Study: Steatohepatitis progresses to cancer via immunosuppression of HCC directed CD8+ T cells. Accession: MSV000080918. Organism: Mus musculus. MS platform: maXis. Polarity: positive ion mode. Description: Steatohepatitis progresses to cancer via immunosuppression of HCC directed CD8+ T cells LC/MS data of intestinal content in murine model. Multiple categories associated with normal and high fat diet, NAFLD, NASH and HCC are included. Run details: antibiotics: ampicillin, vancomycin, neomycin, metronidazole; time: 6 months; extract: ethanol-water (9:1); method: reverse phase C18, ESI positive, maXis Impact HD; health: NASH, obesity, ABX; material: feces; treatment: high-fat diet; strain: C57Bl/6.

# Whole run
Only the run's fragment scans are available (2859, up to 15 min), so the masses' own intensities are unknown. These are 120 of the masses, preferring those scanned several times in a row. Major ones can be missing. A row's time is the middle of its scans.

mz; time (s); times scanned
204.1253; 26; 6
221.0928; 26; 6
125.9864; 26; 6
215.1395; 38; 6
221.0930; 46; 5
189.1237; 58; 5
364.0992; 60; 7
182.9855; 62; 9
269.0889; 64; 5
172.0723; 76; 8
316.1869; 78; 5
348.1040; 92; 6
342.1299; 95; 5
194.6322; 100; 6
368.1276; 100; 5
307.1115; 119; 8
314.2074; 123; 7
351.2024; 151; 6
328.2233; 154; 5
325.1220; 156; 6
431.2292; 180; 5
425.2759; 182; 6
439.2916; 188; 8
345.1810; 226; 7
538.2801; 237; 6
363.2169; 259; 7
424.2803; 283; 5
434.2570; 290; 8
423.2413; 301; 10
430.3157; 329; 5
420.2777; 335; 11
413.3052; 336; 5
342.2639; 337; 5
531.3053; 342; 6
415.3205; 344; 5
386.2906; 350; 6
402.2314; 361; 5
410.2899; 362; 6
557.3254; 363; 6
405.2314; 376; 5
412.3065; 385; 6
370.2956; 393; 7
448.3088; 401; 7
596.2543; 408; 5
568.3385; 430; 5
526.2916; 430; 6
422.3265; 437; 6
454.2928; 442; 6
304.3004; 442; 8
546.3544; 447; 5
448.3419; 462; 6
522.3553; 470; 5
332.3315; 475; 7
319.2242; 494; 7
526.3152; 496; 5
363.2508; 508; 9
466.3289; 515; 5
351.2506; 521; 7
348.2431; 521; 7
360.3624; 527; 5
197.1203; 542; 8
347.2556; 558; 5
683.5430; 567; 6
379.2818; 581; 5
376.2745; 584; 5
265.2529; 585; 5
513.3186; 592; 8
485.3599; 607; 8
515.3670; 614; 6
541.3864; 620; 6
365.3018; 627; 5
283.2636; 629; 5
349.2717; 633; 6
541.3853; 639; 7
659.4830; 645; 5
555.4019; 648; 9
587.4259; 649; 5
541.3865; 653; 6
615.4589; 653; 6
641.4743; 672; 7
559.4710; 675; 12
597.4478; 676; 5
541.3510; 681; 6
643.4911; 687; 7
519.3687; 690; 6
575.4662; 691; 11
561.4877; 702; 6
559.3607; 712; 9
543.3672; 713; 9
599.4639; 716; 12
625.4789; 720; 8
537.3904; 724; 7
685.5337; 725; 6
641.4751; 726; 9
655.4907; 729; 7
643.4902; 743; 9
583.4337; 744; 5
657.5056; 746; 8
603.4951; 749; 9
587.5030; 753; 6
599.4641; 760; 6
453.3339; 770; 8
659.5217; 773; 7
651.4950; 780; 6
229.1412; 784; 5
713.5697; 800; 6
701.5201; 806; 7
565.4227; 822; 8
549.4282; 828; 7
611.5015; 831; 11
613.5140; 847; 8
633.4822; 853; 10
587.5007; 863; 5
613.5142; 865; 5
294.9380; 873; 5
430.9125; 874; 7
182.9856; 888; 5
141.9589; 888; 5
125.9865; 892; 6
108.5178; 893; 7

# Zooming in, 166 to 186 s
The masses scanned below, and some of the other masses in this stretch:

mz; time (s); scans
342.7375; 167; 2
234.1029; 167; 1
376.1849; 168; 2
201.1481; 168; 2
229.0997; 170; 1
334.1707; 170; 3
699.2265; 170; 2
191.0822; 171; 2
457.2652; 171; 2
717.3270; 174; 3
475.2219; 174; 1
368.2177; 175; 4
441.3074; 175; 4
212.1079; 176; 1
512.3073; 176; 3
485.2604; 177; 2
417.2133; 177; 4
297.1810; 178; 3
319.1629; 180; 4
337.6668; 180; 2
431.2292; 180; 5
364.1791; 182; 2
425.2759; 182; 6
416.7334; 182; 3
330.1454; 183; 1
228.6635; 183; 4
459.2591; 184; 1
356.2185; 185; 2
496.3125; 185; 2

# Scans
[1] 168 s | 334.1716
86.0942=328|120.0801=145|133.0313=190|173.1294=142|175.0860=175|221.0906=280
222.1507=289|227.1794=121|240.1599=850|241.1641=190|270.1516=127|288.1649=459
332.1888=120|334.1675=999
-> Unassigned.

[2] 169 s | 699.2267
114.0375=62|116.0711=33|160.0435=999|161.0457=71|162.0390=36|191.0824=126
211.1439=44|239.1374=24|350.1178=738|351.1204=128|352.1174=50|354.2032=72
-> Composition C32H39N6O8S2+; not identified further. Confidence 0.99. Class: Peptidomimetics.
Fragment ions:
m/z 114.0375 C5H8NS+
m/z 160.0435 C6H10NO2S+
m/z 191.0824 C10H11N2O2+
m/z 211.1439 C11H19N2O2+

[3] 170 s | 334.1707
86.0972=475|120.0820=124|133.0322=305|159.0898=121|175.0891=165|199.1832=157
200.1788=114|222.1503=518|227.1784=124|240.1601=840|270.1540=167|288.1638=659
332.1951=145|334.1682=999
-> Losses from the precursor: CH2O2 + H2O to 270.1540.

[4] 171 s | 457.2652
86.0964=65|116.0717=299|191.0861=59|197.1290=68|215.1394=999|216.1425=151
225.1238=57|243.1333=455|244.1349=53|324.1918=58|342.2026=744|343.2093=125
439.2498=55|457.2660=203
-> Likely formula C21H36N4O7 ([M+H]+, ion C21H37N4O7+). Confidence 0.97. Class: Carboxylic acids and derivatives.
Structure candidates for C21H36N4O7 [M+H]+, most likely first:
CC(C)CC(NC(=O)C(N)CCC(=O)O)C(=O)NC(C(=O)N1CCCC1C(=O)O)C(C)C (in silico) 0.07
CCC(C)C(NC(=O)C(N)CCC(=O)O)C(=O)NC(C(=O)N1CCCC1C(=O)O)C(C)C (in silico) 0.06
other 0.87
Fragment ions:
m/z 86.0964 C5H12N+
m/z 191.0861 C15H11+
m/z 197.1290 C10H17N2O2+
m/z 215.1394 C10H19N2O3+
m/z 225.1238 C11H17N2O3+
m/z 243.1333 C11H19N2O4+
m/z 324.1918 C16H26N3O4+ (loss of C5H11NO3)
m/z 342.2026 C16H28N3O5+ (loss of C5H9NO2)
m/z 343.2093 C16H29N3O5+•
m/z 457.2660 C21H37N4O7+ (precursor)

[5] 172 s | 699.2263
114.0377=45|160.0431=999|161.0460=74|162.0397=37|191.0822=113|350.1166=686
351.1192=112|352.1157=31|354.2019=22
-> Composition C32H39N6O8S2+; not identified further. Confidence 0.99.
Fragment ions:
m/z 114.0377 C5H8NS+
m/z 160.0431 C6H10NO2S+
m/z 191.0822 C10H11N2O2+

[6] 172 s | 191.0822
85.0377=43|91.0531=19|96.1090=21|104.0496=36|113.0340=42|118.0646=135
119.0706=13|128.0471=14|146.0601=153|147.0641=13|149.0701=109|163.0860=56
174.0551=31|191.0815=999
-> Likely formula C10H10N2O2 ([M+H]+, ion C10H11N2O2+). Confidence 0.72.
Fragment ions:
m/z 104.0496 C7H6N+ (loss of C3H5NO2)
m/z 113.0340 C4H5N2O2+ (loss of C6H6)
m/z 118.0646 C8H8N+ (loss of C2H3NO2)
m/z 146.0601 C9H8NO+ (loss of CH3NO)
m/z 149.0701 C8H9N2O+ (loss of C2H2O)
m/z 163.0860 C9H11N2O+ (loss of CO)
m/z 174.0551 C10H8NO2+ (loss of NH3)
m/z 191.0815 C10H11N2O2+ (precursor)

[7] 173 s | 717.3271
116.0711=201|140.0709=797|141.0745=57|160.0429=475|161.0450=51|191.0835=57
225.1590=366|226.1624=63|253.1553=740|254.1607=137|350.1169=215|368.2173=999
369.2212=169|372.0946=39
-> Small ions: 140.0709 C7H10NO2+, 116.0711 C5H10NO2+.

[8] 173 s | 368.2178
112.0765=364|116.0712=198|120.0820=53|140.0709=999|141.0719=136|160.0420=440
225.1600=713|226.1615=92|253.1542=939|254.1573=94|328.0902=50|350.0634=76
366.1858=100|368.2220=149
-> Likely formula C18H29N3O5 ([M+H]+, ion C18H30N3O5+). Confidence 0.95.
Structure candidates for C18H29N3O5 [M+H]+, most likely first:
CCC(C)C(NC(=O)C1CCCN1C(C)=O)C(=O)N1CCCC1C(=O)O (in silico) 0.09
CC(=O)N1CCCC1C(=O)NC(CC(C)C)C(=O)N1CCCC1C(=O)O (in silico) 0.08
other 0.83
Fragment ions:
m/z 112.0765 C6H10NO+
m/z 116.0712 C5H10NO2+
m/z 140.0709 C7H10NO2+
m/z 225.1600 C12H21N2O2+ (loss of C6H9NO3)
m/z 253.1542 C13H21N2O3+ (loss of C5H9NO2)
m/z 368.2220 C18H30N3O5+ (precursor)

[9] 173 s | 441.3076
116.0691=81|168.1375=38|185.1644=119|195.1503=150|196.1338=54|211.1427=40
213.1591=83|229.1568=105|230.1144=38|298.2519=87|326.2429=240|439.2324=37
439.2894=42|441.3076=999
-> Likely formula C22H40N4O5 ([M+H]+, ion C22H41N4O5+). Confidence 0.91.
Fragment ions:
m/z 168.1375 C10H18NO+
m/z 185.1644 C10H21N2O+
m/z 196.1338 C11H18NO2+
m/z 213.1591 C11H21N2O2+
m/z 229.1568 C14H19N3+•
m/z 230.1144 C9H16N3O4+
m/z 326.2429 C17H32N3O3+ (loss of C5H9NO2)
m/z 441.3076 C22H41N4O5+ (precursor)

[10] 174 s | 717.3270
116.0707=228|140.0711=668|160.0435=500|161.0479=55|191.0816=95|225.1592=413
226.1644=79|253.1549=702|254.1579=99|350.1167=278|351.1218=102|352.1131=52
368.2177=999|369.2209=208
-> Small ions: 140.0711 C7H10NO2+, 116.0707 C5H10NO2+.

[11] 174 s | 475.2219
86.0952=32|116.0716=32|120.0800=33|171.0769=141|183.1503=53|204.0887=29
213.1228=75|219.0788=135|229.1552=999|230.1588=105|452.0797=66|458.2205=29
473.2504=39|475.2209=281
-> Likely formula C20H34N4O7S ([M+H]+, ion C20H35N4O7S+). Confidence 0.94.
Structure candidates for C20H34N4O7S [M+H]+, most likely first:
CCC(C)C(NC(=O)C1CCCN1C(=O)C(CCSC)NC(=O)C(N)CC(=O)O)C(=O)O (in silico) 0.10
CSCCC(NC(=O)C(N)CC(=O)O)C(=O)N1CCCC1C(=O)NC(CC(C)C)C(=O)O (in silico) 0.04
other 0.86
Fragment ions:
m/z 171.0769 C7H11N2O3+
m/z 213.1228 C10H17N2O3+
m/z 219.0788 C14H9N3+•
m/z 229.1552 C11H21N2O3+
m/z 475.2209 C20H35N4O7S+ (precursor)

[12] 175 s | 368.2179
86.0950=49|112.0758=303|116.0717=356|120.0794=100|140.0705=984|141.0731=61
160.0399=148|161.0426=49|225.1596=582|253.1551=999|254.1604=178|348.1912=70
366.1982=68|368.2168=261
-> Likely formula C18H29N3O5 ([M+H]+, ion C18H30N3O5+). Confidence 0.95. Class: Polypeptides.
Structure candidates for C18H29N3O5 [M+H]+, most likely first:
CCC(C)C(NC(=O)C1CCCN1C(C)=O)C(=O)N1CCCC1C(=O)O (in silico) 0.09
CC(=O)N1CCCC1C(=O)NC(CC(C)C)C(=O)N1CCCC1C(=O)O (in silico) 0.08
other 0.83
Fragment ions:
m/z 112.0758 C6H10NO+
m/z 140.0705 C7H10NO2+
m/z 160.0399 C9H6NO2+
m/z 225.1596 C12H21N2O2+ (loss of C6H9NO3)
m/z 253.1551 C13H21N2O3+ (loss of C5H9NO2)
m/z 368.2168 C18H30N3O5+ (precursor)

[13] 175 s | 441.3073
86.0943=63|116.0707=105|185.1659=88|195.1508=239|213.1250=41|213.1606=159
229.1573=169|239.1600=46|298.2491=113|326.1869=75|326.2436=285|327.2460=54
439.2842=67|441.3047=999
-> Likely formula C22H40N4O5 ([M+H]+, ion C22H41N4O5+). Confidence 0.90.
Fragment ions:
m/z 116.0707 C5H10NO2+
m/z 185.1659 C10H21N2O+
m/z 213.1606 C11H21N2O2+
m/z 229.1573 C14H19N3+•
m/z 239.1600 C9H23N2O5+
m/z 298.2491 C16H32N3O2+ (loss of C6H9NO3)
m/z 326.2436 C17H32N3O3+ (loss of C5H9NO2)
m/z 441.3047 C22H41N4O5+ (precursor)

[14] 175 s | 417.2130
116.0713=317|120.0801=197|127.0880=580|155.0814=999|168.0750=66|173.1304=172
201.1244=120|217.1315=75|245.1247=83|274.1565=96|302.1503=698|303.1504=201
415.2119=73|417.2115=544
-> Likely formula C21H28N4O5 ([M+H]+, ion C21H29N4O5+). Confidence 0.92.
Structure candidates for C21H28N4O5 [M+H]+, most likely first:
NCC(=O)N1CCCC1C(=O)NC(Cc1ccccc1)C(=O)N1CCCC1C(=O)O (in silico) 0.16
other 0.84
Fragment ions:
m/z 116.0713 C5H10NO2+
m/z 120.0801 C8H10N+
m/z 155.0814 C7H11N2O2+
m/z 201.1244 C9H17N2O3+
m/z 245.1247 C9H17N4O4+ (loss of C12H12O)
m/z 302.1503 C16H20N3O3+ (loss of C5H9NO2)
m/z 303.1504 C20H19N2O+
m/z 417.2115 C21H29N4O5+ (precursor)

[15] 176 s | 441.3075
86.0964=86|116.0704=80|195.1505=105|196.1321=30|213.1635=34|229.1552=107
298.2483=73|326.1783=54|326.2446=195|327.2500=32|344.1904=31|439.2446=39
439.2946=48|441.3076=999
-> Likely formula C22H40N4O5 ([M+H]+, ion C22H41N4O5+). Confidence 0.91.
Fragment ions:
m/z 86.0964 C5H12N+
m/z 116.0704 C5H10NO2+
m/z 196.1321 C9H16N4O+•
m/z 213.1635 C16H21+
m/z 229.1552 C11H21N2O3+
m/z 298.2483 C16H32N3O2+ (loss of C6H9NO3)
m/z 326.2446 C17H32N3O3+ (loss of C5H9NO2)
m/z 441.3076 C22H41N4O5+ (precursor)

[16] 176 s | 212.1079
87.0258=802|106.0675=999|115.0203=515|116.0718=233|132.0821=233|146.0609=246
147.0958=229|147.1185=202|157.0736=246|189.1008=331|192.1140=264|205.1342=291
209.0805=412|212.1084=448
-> No confident match or formula.

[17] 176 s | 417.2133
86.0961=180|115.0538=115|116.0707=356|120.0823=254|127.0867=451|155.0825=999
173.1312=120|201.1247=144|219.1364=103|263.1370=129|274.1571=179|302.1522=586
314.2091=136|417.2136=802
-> Ion formula probably C21H29N4O5+. Confidence 0.60.
Structure candidates for C21H28N4O5 [M+H]+, most likely first:
CC=C(NC(=O)C(C)N)C(=O)NC(Cc1ccccc1)C(=O)N1CCCC1C(=O)O (in silico) 0.05
NC(Cc1ccccc1)C(=O)N1CCCC1C(=O)NCC(=O)N1CCCC1C(=O)O 0.05
NCC(=O)N1CCCC1C(=O)NC(Cc1ccccc1)C(=O)N1CCCC1C(=O)O (in silico) 0.04
other 0.86
Fragment ions:
m/z 86.0961 C5H12N+
m/z 115.0538 C9H7+
m/z 116.0707 C5H10NO2+
m/z 127.0867 C6H11N2O+
m/z 155.0825 C7H11N2O2+
m/z 219.1364 C12H17N3O+•
m/z 274.1571 C17H22O3+•
m/z 314.2091 C18H26N4O+•
m/z 417.2136 C21H29N4O5+ (precursor)

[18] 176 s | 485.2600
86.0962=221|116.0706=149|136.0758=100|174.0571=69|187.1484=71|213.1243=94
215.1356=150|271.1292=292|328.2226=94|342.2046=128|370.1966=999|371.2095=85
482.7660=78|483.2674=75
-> Ion formula probably C22H37N4O8+. Confidence 0.60.
Structure candidates for C22H36N4O8 [M+H]+, most likely first:
Cyclo-(L-Ile-Glu-Ile-Glu), CCC(C)C1NC(=O)C(CCC(=O)O)NC(=O)C(C(C)CC)NC(=O)C(CCC(=O)O)NC1=O 0.04
CC(=O)NC(CCCCNC(=O)CCC(=O)O)C(=O)NC(C(=O)N1CCCC1C(=O)O)C(C)C (in silico) 0.04
CC(=O)NC(CC(C)C)C(=O)NC(CC(=O)O)C(=O)NC(C(=O)N1CCCC1C(=O)O)C(C)C 0.03
other 0.89
Fragment ions:
m/z 86.0962 C5H12N+
m/z 116.0706 C5H10NO2+
m/z 136.0758 C8H10NO+
m/z 187.1484 C14H19+
m/z 213.1243 C10H17N2O3+
m/z 271.1292 C12H19N2O5+
m/z 328.2226 C16H30N3O4+ (loss of C6H7NO4)
m/z 370.1966 C17H28N3O6+ (loss of C5H9NO2)

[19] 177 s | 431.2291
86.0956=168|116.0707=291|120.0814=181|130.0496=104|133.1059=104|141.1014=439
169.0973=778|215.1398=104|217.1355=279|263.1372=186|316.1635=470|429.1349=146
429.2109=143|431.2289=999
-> Composition C22H31N4O5+; not identified further. Confidence 0.90.
Fragment ions:
m/z 86.0956 C5H12N+
m/z 116.0707 C5H10NO2+
m/z 120.0814 C8H10N+
m/z 130.0496 C5H8NO3+
m/z 141.1014 C7H13N2O+
m/z 169.0973 C8H13N2O2+
m/z 215.1398 C10H19N2O3+
m/z 431.2289 C22H31N4O5+ (precursor)

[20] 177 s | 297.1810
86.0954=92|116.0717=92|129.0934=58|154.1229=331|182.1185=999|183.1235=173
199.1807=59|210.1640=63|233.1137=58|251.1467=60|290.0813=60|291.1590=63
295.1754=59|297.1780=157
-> Likely formula C15H24N2O4 ([M+H]+, ion C15H25N2O4+). Confidence 0.84.
Fragment ions:
m/z 154.1229 C9H16NO+ (loss of C6H9NO3)
m/z 182.1185 C10H16NO2+ (loss of C5H9NO2)
m/z 199.1807 C11H23N2O+ (loss of C4H2O3)
m/z 297.1780 C15H25N2O4+ (precursor)

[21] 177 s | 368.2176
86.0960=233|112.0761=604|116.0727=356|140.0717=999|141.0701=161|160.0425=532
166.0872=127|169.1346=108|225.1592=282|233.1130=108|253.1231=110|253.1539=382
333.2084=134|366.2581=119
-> Ion formula probably C18H30N3O5+.

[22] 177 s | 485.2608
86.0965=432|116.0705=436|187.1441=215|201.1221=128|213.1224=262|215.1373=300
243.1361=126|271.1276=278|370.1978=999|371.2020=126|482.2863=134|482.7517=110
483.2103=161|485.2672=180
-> Ion formula probably C22H37N4O8+. This spectrum alone may not be enough to confirm it. Confidence 0.58.
Fragment ions:
m/z 86.0965 C5H12N+
m/z 116.0705 C5H10NO2+
m/z 187.1441 C9H19N2O2+
m/z 243.1361 C14H17N3O+•
m/z 370.1978 C17H28N3O6+ (loss of C5H9NO2)

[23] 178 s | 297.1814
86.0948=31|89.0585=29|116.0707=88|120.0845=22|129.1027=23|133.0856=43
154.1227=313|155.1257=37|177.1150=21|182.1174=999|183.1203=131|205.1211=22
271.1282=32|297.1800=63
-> Likely formula C15H24N2O4 ([M+H]+, ion C15H25N2O4+). Confidence 0.72.
Fragment ions:
m/z 116.0707 C5H10NO2+ (loss of C10H15NO2)
m/z 154.1227 C9H16NO+ (loss of C6H9NO3)
m/z 182.1174 C10H16NO2+ (loss of C5H9NO2)
m/z 297.1800 C15H25N2O4+ (precursor)

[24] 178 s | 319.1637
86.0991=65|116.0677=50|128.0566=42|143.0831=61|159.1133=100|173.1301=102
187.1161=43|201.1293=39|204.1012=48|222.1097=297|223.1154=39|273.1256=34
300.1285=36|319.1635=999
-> Comes out with scan 20, and the two masses fit one molecule, C15H24N2O4, as [M+H]+ there and [M+Na]+ here. From this scan alone: Small ions: 159.1133 C7H15N2O2+.

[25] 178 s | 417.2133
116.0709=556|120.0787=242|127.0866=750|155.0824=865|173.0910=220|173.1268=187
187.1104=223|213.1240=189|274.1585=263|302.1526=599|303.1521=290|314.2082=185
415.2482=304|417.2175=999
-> Small ions: 127.0866 C6H11N2O+, 116.0709 C5H10NO2+.

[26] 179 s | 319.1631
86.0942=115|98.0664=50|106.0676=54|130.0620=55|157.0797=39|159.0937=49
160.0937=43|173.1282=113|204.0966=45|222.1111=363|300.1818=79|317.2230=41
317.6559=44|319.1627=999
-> Appears at about the same time as scan 20, and together they fit one molecule, C15H24N2O4, as [M+H]+ there and [M+Na]+ here. That would make the ion C15H24N2NaO4+.

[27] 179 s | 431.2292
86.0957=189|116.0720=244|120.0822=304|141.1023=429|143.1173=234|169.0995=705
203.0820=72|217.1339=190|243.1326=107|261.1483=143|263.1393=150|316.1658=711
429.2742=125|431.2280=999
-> Likely formula C22H30N4O5 ([M+H]+, ion C22H31N4O5+). Confidence 0.84.
Structure candidates for C22H30N4O5 [M+H]+, most likely first:
CC(N)C(=O)N1CCCC1C(=O)NC(Cc1ccccc1)C(=O)N1CCCC1C(=O)O (in silico) 0.08
CC(NC(=O)C1CCCN1)C(=O)NC(Cc1ccccc1)C(=O)N1CCCC1C(=O)O (in silico) 0.04
other 0.88
Fragment ions:
m/z 86.0957 C5H12N+
m/z 141.1023 C7H13N2O+
m/z 143.1173 C7H15N2O+
m/z 203.0820 C11H11N2O2+
m/z 217.1339 C13H17N2O+
m/z 261.1483 C16H21O3+ (loss of C6H10N4O2)
m/z 263.1393 C14H19N2O3+ (loss of C8H12N2O2)
m/z 316.1658 C17H22N3O3+ (loss of C5H9NO2)
m/z 431.2280 C22H31N4O5+ (precursor)

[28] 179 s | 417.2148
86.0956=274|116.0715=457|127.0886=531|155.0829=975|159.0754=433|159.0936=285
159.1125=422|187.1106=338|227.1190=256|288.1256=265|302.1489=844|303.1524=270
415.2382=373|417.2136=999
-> Ion formula probably C21H29N4O5+. A better scan would help confirm this.

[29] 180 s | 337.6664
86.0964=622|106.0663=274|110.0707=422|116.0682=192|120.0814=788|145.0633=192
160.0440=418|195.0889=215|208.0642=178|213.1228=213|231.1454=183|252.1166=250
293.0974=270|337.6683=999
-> Small ions: 120.0814 C8H10N+, 86.0964 C5H12N+. Possible markers: 120.0814 (phenylalanine immonium), 86.0964 (leucine or isoleucine immonium).

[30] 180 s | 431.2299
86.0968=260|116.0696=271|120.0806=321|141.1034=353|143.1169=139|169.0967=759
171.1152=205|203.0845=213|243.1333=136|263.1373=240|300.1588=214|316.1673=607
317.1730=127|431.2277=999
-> Ion formula probably C22H31N4O5+. A better scan would help confirm this. Confidence 0.73.
Fragment ions:
m/z 86.0968 C5H12N+
m/z 120.0806 C8H10N+
m/z 169.0967 C8H13N2O2+
m/z 243.1333 C11H19N2O4+ (loss of C11H12N2O)
m/z 300.1588 C18H22NO3+ (loss of C4H9N3O2)
m/z 431.2277 C22H31N4O5+ (precursor)

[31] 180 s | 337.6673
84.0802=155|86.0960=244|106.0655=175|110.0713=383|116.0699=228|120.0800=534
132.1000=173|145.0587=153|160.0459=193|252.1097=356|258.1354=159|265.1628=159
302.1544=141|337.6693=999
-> Small ions: 110.0713 C5H8N3+, 106.0655 C7H8N+, 86.0960 C5H12N+, 84.0802 C5H10N+. Possible markers: 110.0713 (histidine immonium), 86.0960 (leucine or isoleucine immonium), 84.0802 (lysine or pipecolate immonium).

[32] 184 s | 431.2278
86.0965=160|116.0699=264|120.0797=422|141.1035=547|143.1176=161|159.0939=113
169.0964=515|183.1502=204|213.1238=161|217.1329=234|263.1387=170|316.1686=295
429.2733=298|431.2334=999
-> Small ions: 143.1176 C7H15N2O+, 86.0965 C5H12N+. Possible markers: 86.0965 (leucine or isoleucine immonium).

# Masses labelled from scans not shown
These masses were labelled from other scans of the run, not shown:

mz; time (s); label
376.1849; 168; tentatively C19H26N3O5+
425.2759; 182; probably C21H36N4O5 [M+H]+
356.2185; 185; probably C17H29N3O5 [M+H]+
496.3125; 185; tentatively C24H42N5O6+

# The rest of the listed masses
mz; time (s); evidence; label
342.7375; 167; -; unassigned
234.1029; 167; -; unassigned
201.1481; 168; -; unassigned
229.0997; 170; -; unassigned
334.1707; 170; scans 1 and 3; unassigned
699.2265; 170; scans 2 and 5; C32H39N6O8S2+
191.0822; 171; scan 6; probably C10H10N2O2 [M+H]+
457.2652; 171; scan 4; probably C21H36N4O7 [M+H]+
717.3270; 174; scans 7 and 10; unassigned
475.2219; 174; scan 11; probably C20H34N4O7S [M+H]+
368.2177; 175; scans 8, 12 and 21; probably C18H29N3O5 [M+H]+
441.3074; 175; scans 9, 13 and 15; probably C22H40N4O5 [M+H]+
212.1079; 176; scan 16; unassigned
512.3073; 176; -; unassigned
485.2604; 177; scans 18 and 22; tentatively C22H37N4O8+
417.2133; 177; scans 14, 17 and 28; probably C21H28N4O5 [M+H]+
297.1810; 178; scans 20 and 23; probably C15H24N2O4 [M+H]+
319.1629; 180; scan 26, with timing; probably [M+Na]+ of the molecule that gives 297.1810 (C15H24N2O4)
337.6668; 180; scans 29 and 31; unassigned
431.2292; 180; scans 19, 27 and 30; probably C22H30N4O5 [M+H]+
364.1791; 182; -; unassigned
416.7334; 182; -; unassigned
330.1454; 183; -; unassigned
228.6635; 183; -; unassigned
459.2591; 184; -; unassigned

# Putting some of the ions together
- At 178 s, 2 masses probably come from one molecule, C15H24N2O4: 297.1810 [M+H]+ and 319.1629 [M+Na]+.